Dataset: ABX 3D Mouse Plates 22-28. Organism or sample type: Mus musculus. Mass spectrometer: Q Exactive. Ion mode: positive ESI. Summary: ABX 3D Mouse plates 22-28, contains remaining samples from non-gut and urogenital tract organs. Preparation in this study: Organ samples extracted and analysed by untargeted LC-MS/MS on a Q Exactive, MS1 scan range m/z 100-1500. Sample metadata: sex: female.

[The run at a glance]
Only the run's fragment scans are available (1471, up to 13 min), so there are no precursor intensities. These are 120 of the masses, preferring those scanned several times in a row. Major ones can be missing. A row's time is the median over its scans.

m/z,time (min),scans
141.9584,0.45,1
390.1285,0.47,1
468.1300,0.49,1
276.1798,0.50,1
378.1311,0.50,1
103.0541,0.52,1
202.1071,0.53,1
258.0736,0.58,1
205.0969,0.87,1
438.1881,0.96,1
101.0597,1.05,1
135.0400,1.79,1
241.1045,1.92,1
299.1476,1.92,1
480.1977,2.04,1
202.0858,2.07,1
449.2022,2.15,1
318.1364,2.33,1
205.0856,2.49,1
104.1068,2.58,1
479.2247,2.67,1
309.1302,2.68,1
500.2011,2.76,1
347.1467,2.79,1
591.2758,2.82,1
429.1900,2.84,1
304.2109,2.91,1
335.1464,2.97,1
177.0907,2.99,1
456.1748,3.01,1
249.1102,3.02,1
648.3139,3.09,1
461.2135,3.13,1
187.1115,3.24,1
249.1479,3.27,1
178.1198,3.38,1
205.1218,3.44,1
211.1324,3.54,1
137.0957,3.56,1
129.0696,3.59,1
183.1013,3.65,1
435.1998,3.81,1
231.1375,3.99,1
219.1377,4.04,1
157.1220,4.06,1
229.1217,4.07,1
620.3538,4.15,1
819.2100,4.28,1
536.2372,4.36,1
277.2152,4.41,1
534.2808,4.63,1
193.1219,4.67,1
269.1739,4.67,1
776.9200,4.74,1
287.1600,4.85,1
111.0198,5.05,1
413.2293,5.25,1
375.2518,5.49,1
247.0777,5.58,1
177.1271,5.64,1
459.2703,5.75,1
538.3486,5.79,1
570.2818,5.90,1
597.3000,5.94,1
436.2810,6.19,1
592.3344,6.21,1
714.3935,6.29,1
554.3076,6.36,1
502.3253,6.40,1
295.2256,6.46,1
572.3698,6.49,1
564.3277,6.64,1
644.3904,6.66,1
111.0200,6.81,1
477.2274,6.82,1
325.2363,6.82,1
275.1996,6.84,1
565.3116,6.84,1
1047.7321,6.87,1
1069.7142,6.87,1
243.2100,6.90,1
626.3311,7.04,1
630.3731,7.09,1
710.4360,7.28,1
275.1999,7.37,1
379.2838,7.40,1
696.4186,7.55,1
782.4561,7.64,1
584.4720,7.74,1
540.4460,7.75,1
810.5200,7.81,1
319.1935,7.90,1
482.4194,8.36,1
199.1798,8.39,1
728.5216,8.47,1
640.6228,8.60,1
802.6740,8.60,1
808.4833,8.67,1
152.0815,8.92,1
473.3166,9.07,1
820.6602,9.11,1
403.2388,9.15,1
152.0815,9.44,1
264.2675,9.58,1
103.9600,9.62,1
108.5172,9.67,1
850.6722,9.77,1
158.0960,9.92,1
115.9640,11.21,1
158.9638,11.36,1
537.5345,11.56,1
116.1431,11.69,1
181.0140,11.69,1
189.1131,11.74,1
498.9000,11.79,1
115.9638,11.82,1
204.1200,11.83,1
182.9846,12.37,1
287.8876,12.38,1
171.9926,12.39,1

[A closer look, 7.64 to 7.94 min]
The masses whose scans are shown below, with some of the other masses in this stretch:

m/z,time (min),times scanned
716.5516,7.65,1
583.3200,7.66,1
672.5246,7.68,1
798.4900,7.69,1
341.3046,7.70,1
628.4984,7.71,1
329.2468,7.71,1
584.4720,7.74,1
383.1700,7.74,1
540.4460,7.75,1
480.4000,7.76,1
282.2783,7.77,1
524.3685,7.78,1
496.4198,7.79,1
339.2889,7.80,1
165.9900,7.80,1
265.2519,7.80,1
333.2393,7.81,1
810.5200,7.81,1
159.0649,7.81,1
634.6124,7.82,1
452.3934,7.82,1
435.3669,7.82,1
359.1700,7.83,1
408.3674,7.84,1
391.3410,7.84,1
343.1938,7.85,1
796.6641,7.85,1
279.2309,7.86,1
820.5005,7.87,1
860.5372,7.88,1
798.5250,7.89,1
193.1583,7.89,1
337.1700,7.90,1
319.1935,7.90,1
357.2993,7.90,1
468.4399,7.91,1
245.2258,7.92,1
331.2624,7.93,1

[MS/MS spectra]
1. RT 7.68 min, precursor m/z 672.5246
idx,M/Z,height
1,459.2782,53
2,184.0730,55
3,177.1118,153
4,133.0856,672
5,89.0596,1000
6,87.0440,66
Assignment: Likely formula C34H70O11 ([M+NH4]+, ion C34H74NO11+). Estimated probability 0.92.
Candidates for C34H70O11 [M+NH4]+, with the chance of each:
  CCCCCCCCCCCCCCOCCOCCOCCOCCOCCOCCOCCOCCOCCOCCO: 0.28
  CCCCCCCCCCCCC(C)OCCOCCOCCOCCOCCOCCOCCOCCOCCOCCO (in silico): 0.05
  something else: 0.67
Peaks:
  459.2782 = C20H43O11+
  177.1118 = C8H17O4+
  133.0856 = C6H13O3+
  89.0596 = C4H9O2+
  87.0440 = C4H7O2+

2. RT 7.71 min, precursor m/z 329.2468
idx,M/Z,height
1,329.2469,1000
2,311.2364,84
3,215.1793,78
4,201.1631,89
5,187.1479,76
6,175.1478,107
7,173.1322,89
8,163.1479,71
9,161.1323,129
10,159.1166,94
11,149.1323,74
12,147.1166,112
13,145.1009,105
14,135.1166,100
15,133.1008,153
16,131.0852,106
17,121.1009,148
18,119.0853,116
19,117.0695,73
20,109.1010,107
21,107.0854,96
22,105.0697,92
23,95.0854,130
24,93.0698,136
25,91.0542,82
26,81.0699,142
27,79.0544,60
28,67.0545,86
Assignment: The ion is C22H33O2+. Estimated probability 1.00.
Peaks:
  329.2469 = C22H33O2+ precursor
  311.2364 = C22H31O+
  215.1793 = C16H23+
  201.1631 = C15H21+
  187.1479 = C14H19+
  175.1478 = C13H19+
  173.1322 = C13H17+
  163.1479 = C12H19+
  161.1323 = C12H17+
  159.1166 = C12H15+
  149.1323 = C11H17+
  147.1166 = C11H15+
  145.1009 = C11H13+
  135.1166 = C10H15+
  133.1008 = C10H13+
  131.0852 = C10H11+
  121.1009 = C9H13+
  119.0853 = C9H11+
  117.0695 = C9H9+
  109.1010 = C8H13+
  107.0854 = C8H11+
  105.0697 = C8H9+
  95.0854 = C7H11+
  93.0698 = C7H9+
  91.0542 = C7H7+
  81.0699 = C6H9+
  79.0544 = C6H7+
  67.0545 = C5H7+

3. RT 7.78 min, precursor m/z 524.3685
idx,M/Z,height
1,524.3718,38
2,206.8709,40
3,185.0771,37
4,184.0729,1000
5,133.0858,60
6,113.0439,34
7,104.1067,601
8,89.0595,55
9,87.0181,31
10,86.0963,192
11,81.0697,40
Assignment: LPC 18:0, C26H54NO7P, [M+H]+; lysophosphatidylcholine by its class-specific fragments.
Peaks:
  524.3718 = C26H55NO7P+ precursor
  184.0729 = C5H15NO4P+
  104.1067 = C5H14NO+
  86.0963 = C5H12N+

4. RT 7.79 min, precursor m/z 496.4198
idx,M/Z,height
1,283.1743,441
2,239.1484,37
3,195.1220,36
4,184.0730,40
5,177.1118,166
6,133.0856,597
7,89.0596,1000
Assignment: Likely formula C26H54O7 ([M+NH4]+, ion C26H58NO7+). Estimated probability 0.92.
Peaks:
  283.1743 = C12H27O7+

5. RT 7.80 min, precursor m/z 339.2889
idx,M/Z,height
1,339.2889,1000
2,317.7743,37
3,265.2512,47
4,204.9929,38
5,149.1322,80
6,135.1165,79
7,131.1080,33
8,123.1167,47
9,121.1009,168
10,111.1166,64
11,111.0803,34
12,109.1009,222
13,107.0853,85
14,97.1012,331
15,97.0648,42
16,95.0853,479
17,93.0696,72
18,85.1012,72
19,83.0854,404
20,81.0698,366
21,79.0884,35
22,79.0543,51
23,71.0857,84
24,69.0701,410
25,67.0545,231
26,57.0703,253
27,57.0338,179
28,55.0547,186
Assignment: Likely formula C21H40O4 ([M+H-H2O]+, ion C21H39O3+). Estimated probability 0.98.
Peaks:
  339.2889 = C21H39O3+ precursor
  265.2512 = C18H33O+
  149.1322 = C11H17+
  135.1165 = C10H15+
  123.1167 = C9H15+
  121.1009 = C9H13+
  111.1166 = C8H15+
  111.0803 = C7H11O+
  109.1009 = C8H13+
  107.0853 = C8H11+
  97.1012 = C7H13+
  97.0648 = C6H9O+
  95.0853 = C7H11+
  93.0696 = C7H9+
  85.1012 = C6H13+
  83.0854 = C6H11+
  81.0698 = C6H9+
  79.0543 = C6H7+
  71.0857 = C5H11+
  69.0701 = C5H9+
  67.0545 = C5H7+
  57.0703 = C4H9+
  57.0338 = C3H5O+
  55.0547 = C4H7+

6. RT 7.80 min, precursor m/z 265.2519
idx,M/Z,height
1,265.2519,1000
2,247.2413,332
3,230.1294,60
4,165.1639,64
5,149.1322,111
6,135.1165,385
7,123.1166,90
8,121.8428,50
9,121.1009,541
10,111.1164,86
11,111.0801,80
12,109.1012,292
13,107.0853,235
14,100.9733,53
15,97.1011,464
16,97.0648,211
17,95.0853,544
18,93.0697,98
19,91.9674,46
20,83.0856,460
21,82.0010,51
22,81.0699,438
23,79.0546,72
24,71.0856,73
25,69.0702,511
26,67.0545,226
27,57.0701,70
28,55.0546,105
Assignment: The ion is C18H33O+. Estimated probability 1.00.
Peaks:
  265.2519 = C18H33O+ precursor
  247.2413 = C18H31+
  165.1639 = C12H21+
  149.1322 = C11H17+
  135.1165 = C10H15+
  123.1166 = C9H15+
  121.1009 = C9H13+
  111.1164 = C8H15+
  111.0801 = C7H11O+
  109.1012 = C8H13+
  107.0853 = C8H11+
  97.1011 = C7H13+
  97.0648 = C6H9O+
  95.0853 = C7H11+
  93.0697 = C7H9+
  83.0856 = C6H11+
  81.0699 = C6H9+
  79.0546 = C6H7+
  71.0856 = C5H11+
  69.0702 = C5H9+
  67.0545 = C5H7+
  57.0701 = C4H9+
  55.0546 = C4H7+

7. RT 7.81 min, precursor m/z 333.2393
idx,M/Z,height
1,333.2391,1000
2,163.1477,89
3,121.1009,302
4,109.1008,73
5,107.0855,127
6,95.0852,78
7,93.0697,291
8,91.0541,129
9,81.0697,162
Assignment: The ion is C19H34NaO3+. This ion alone may not settle the call. Estimated probability 0.95.
Peaks:
  333.2391 = C19H34NaO3+ precursor
  163.1477 = C12H19+
  121.1009 = C9H13+
  109.1008 = C8H13+
  107.0855 = C8H11+
  95.0852 = C7H11+
  93.0697 = C7H9+
  91.0541 = C7H7+
  81.0697 = C6H9+

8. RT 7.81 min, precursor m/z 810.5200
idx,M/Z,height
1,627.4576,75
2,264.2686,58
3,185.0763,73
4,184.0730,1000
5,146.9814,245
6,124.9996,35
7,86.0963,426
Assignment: Ion formula probably C42H78NNaO10P+. This ion alone may not settle the call. Estimated probability 0.84.
Peaks:
  264.2686 = C18H34N+
  146.9814 = C2H5NaO4P+
  86.0963 = C5H12N+

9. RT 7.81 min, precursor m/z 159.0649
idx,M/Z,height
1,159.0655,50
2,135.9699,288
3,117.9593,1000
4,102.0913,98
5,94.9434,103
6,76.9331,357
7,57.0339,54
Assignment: Likely inorganic or metal-containing ion. Estimated probability 0.80.

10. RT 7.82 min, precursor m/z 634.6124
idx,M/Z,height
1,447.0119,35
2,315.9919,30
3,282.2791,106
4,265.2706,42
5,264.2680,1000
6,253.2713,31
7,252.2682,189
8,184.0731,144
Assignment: Fragments are those of a ceramide. Mass fits Cer 18:1;O2/23:1, C41H79NO3, as [M+H]+.
Peaks:
  282.2791 = C18H36NO+
  264.2680 = C18H34N+
  252.2682 = C17H34N+

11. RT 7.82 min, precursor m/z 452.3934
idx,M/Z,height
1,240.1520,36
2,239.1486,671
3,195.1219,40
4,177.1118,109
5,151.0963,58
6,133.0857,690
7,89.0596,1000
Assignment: [M+NH4]+ of C24H50O6; probably CCCCCCCCCCCCCCOCCOCCOCCOCCOCCO or a near isomer. Estimated probability 0.75. Class: Organooxygen compounds.
Peaks:
  239.1486 = C10H23O6+
  195.1219 = C8H19O5+
  151.0963 = C6H15O4+

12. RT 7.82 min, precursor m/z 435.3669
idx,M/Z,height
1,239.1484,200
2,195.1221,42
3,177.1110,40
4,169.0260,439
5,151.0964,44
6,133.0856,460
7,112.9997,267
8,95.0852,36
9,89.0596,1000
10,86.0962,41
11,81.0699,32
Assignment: Elutes with scan 11, and together they fit one molecule, C24H50O6, as [M+NH4]+ there and [M+H]+ here. [M+H]+ of C24H50O6; probably CCCCCCCCCCCCCCOCCOCCOCCOCCOCCO or a near isomer. Estimated probability 0.70. Class: Organooxygen compounds.
Peaks:
  239.1484 = C10H23O6+
  195.1221 = C8H19O5+
  151.0964 = C6H15O4+

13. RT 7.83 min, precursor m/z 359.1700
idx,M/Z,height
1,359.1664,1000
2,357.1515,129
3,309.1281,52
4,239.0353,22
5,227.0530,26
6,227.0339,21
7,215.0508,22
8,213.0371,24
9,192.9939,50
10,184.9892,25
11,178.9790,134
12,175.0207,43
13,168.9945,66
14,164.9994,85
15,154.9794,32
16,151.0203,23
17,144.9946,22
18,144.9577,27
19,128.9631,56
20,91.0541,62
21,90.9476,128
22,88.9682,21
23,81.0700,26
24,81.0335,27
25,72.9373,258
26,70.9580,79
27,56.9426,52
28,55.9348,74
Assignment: Reads as iron adduct ion (FeC17H35O2S+). Estimated probability 0.81.

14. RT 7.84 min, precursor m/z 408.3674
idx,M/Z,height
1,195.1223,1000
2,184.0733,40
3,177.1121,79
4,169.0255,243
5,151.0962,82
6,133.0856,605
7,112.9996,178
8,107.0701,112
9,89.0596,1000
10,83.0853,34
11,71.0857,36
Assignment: [M+NH4]+ of C22H46O5; a weak lead is 2-[2-[2-(2-tetradecoxyethoxy)ethoxy]ethoxy]ethanol, CCCCCCCCCCCCCCOCCOCCOCCOCCO or something close to it. Estimated probability 0.63.
Peaks:
  195.1223 = C8H19O5+
  151.0962 = C6H15O4+
  107.0701 = C4H11O3+

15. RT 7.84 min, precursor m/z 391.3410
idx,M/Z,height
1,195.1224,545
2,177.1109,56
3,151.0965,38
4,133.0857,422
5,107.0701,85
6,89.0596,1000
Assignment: Appears at about the same time as scan 14, and together they fit one molecule, C22H46O5, as [M+NH4]+ there and [M+H]+ here. [M+H]+ of C22H46O5; probably 2-[2-[2-(2-tetradecoxyethoxy)ethoxy]ethoxy]ethanol, CCCCCCCCCCCCCCOCCOCCOCCOCCO or a near isomer. Estimated probability 0.72.
Peaks:
  195.1224 = C8H19O5+
  107.0701 = C4H11O3+

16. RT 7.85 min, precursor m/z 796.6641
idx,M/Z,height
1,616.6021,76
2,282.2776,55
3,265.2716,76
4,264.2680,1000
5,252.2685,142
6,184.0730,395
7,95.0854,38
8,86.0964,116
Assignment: Level 3: HexCer 18:1;O2/23:1 | C47H89NO8 | [M+H]+.
Peaks:
  616.6021 = C41H78NO2+
  282.2776 = C18H36NO+
  264.2680 = C18H34N+
  252.2685 = C17H34N+

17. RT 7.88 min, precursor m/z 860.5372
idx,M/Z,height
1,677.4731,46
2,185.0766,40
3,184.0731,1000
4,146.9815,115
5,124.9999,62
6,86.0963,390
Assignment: Ion formula probably C46H80NNaO10P+. This ion alone may not settle the call. Estimated probability 0.63.
Peaks:
  146.9815 = C2H5NaO4P+
  86.0963 = C5H12N+

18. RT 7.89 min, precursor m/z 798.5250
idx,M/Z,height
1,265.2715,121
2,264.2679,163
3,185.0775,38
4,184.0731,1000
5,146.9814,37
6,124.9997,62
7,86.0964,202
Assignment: Ion formula probably C43H77NO10P+. A better scan would help confirm this. Estimated probability 0.86.
Peaks:
  264.2679 = C18H34N+
  184.0731 = C5H15NO4P+
  124.9997 = C2H6O4P+
  86.0964 = C5H12N+

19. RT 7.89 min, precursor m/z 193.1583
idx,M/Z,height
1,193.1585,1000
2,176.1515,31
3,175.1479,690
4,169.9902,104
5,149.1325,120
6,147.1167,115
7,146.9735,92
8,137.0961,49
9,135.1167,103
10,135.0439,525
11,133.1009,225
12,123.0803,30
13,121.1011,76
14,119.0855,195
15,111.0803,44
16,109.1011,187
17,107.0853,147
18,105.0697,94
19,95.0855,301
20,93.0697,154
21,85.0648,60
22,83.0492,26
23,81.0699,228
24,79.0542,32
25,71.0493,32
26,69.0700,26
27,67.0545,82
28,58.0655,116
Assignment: Likely formula C13H20O ([M+H]+, ion C13H21O+). Estimated probability 0.81.
Peaks:
  193.1585 = C13H21O+ precursor
  175.1479 = C13H19+
  149.1325 = C11H17+
  147.1167 = C11H15+
  137.0961 = C9H13O+
  135.1167 = C10H15+
  133.1009 = C10H13+
  123.0803 = C8H11O+
  121.1011 = C9H13+
  119.0855 = C9H11+
  111.0803 = C7H11O+
  109.1011 = C8H13+
  107.0853 = C8H11+
  105.0697 = C8H9+
  95.0855 = C7H11+
  93.0697 = C7H9+
  85.0648 = C5H9O+
  81.0699 = C6H9+
  79.0542 = C6H7+
  71.0493 = C4H7O+
  67.0545 = C5H7+

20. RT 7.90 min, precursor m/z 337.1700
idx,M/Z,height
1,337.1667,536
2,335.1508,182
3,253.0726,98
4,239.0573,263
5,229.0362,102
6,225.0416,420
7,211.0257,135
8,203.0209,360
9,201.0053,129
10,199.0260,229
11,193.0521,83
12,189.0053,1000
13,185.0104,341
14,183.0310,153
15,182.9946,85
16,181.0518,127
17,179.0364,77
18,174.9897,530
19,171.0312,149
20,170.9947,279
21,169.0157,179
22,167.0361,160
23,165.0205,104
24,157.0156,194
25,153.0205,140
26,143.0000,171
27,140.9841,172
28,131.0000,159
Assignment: Reads as nickel adduct ion (NiC15H35O2S+). Estimated probability 0.66.

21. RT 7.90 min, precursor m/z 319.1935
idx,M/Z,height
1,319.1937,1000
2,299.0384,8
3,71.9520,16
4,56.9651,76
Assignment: Reads as calcium adduct ion (CaC18H31O2+). A better scan would help confirm this. Estimated probability 0.74.

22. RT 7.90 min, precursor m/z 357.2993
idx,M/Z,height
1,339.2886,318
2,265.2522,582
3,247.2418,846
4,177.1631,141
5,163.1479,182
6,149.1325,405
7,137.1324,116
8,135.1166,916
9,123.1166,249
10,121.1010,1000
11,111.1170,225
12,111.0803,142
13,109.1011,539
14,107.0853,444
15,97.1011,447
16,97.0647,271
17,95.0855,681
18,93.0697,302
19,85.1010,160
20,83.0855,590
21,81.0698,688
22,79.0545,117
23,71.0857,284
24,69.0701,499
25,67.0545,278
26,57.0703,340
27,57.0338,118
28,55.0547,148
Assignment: Tentatively the lipid MG 18:1 (C21H40O4, [M+H]+). Estimated probability 0.51.
Peaks:
  339.2886 = C21H39O3+
  265.2522 = C18H33O+
  247.2418 = C18H31+
  177.1631 = C13H21+
  163.1479 = C12H19+
  149.1325 = C11H17+
  137.1324 = C10H17+
  135.1166 = C10H15+
  123.1166 = C9H15+
  121.1010 = C9H13+
  111.1170 = C8H15+
  111.0803 = C7H11O+
  109.1011 = C8H13+
  107.0853 = C8H11+
  97.1011 = C7H13+
  97.0647 = C6H9O+
  95.0855 = C7H11+
  93.0697 = C7H9+
  85.1010 = C6H13+
  83.0855 = C6H11+
  81.0698 = C6H9+
  79.0545 = C6H7+
  71.0857 = C5H11+
  69.0701 = C5H9+
  67.0545 = C5H7+
  57.0703 = C4H9+
  57.0338 = C3H5O+
  55.0547 = C4H7+

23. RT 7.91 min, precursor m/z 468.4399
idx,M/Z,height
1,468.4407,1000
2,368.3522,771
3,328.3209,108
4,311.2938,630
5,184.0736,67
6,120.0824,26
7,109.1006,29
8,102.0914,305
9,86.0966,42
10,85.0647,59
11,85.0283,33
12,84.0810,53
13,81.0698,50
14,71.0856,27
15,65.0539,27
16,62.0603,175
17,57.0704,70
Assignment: [M+H]+ of C29H57NO3; probably CCCCCCCCCCCCCCCCCC(=O)OCCN1C(C)(C)CC(O)CC1(C)C or a near isomer. Estimated probability 0.71. Class: Fatty Acyls.
Peaks:
  468.4407 = C29H58NO3+ precursor
  368.3522 = C23H46NO2+
  328.3209 = C20H42NO2+
  311.2938 = C20H39O2+
  102.0914 = C5H12NO+
  86.0966 = C5H12N+
  85.0647 = C5H9O+
  85.0283 = C4H5O2+
  84.0810 = C5H10N+
  81.0698 = C6H9+
  62.0603 = C2H8NO+
  57.0704 = C4H9+

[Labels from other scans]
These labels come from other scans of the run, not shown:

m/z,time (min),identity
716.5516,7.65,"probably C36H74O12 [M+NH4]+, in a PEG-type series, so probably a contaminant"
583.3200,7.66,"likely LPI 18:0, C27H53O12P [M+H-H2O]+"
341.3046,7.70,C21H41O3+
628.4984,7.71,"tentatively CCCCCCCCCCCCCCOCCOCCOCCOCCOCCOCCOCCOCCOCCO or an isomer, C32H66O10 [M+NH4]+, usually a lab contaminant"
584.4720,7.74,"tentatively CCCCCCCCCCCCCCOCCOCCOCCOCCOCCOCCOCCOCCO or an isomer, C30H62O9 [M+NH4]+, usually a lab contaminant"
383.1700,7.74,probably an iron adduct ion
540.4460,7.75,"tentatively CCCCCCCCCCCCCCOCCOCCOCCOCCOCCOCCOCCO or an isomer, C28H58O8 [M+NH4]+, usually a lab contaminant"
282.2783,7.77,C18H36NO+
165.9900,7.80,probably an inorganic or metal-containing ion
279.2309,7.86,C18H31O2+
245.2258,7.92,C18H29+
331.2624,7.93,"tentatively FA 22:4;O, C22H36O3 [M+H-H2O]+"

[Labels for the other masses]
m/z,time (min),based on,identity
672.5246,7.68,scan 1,"probably C34H70O11 [M+NH4]+, in a PEG-type series, so probably a contaminant"
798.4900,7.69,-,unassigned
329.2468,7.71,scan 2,C22H33O2+
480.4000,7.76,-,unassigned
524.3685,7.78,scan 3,"LPC 18:0, C26H54NO7P [M+H]+"
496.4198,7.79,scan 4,"probably C26H54O7 [M+NH4]+, in a PEG-type series, so probably a contaminant"
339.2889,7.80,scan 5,probably C21H40O4 [M+H-H2O]+
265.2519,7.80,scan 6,C18H33O+
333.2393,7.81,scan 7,probably C19H34NaO3+
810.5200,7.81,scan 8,tentatively C42H78NNaO10P+
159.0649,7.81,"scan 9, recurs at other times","probably an inorganic or metal-containing ion (perhaps background, or a peak's tail)"
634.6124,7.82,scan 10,"Cer 18:1;O2/23:1, C41H79NO3 [M+H]+"
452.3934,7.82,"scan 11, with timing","probably [M+NH4]+ of the molecule that gives 435.3669 (likely CCCCCCCCCCCCCCOCCOCCOCCOCCOCCO or an isomer), usually a lab contaminant"
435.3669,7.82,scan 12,"likely CCCCCCCCCCCCCCOCCOCCOCCOCCOCCO or an isomer, C24H50O6 [M+H]+, usually a lab contaminant"
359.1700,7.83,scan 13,probably an iron adduct ion
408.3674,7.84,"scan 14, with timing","probably [M+NH4]+ of the molecule that gives 391.3410 (C22H46O5), usually a lab contaminant"
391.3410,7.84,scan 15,"likely 2-[2-[2-(2-tetradecoxyethoxy)ethoxy]ethoxy]ethanol or an isomer, C22H46O5 [M+H]+, usually a lab contaminant"
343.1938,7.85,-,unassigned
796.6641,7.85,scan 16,"HexCer 18:1;O2/23:1, C47H89NO8 [M+H]+"
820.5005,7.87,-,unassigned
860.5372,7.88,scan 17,tentatively C46H80NNaO10P+
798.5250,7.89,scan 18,tentatively C43H77NO10P+
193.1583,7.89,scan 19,probably C13H20O [M+H]+
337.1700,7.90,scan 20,probably a nickel adduct ion
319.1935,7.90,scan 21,probably a calcium adduct ion
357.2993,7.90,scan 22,"tentatively MG 18:1, C21H40O4 [M+H]+"
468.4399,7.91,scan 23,"likely CCCCCCCCCCCCCCCCCC(=O)OCCN1C(C)(C)CC(O)CC1(C)C or an isomer, C29H57NO3 [M+H]+, usually a lab contaminant"

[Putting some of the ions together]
- At 7.82 min, 2 masses probably come from one molecule, likely CCCCCCCCCCCCCCOCCOCCOCCOCCOCCO or an isomer (C24H50O6), usually a lab contaminant: 435.3669 [M+H]+ and 452.3934 [M+NH4]+.
- At 7.84 min, 2 masses probably come from one molecule, likely 2-[2-[2-(2-tetradecoxyethoxy)ethoxy]ethoxy]ethanol or an isomer (C22H46O5), usually a lab contaminant: 391.3410 [M+H]+ and 408.3674 [M+NH4]+.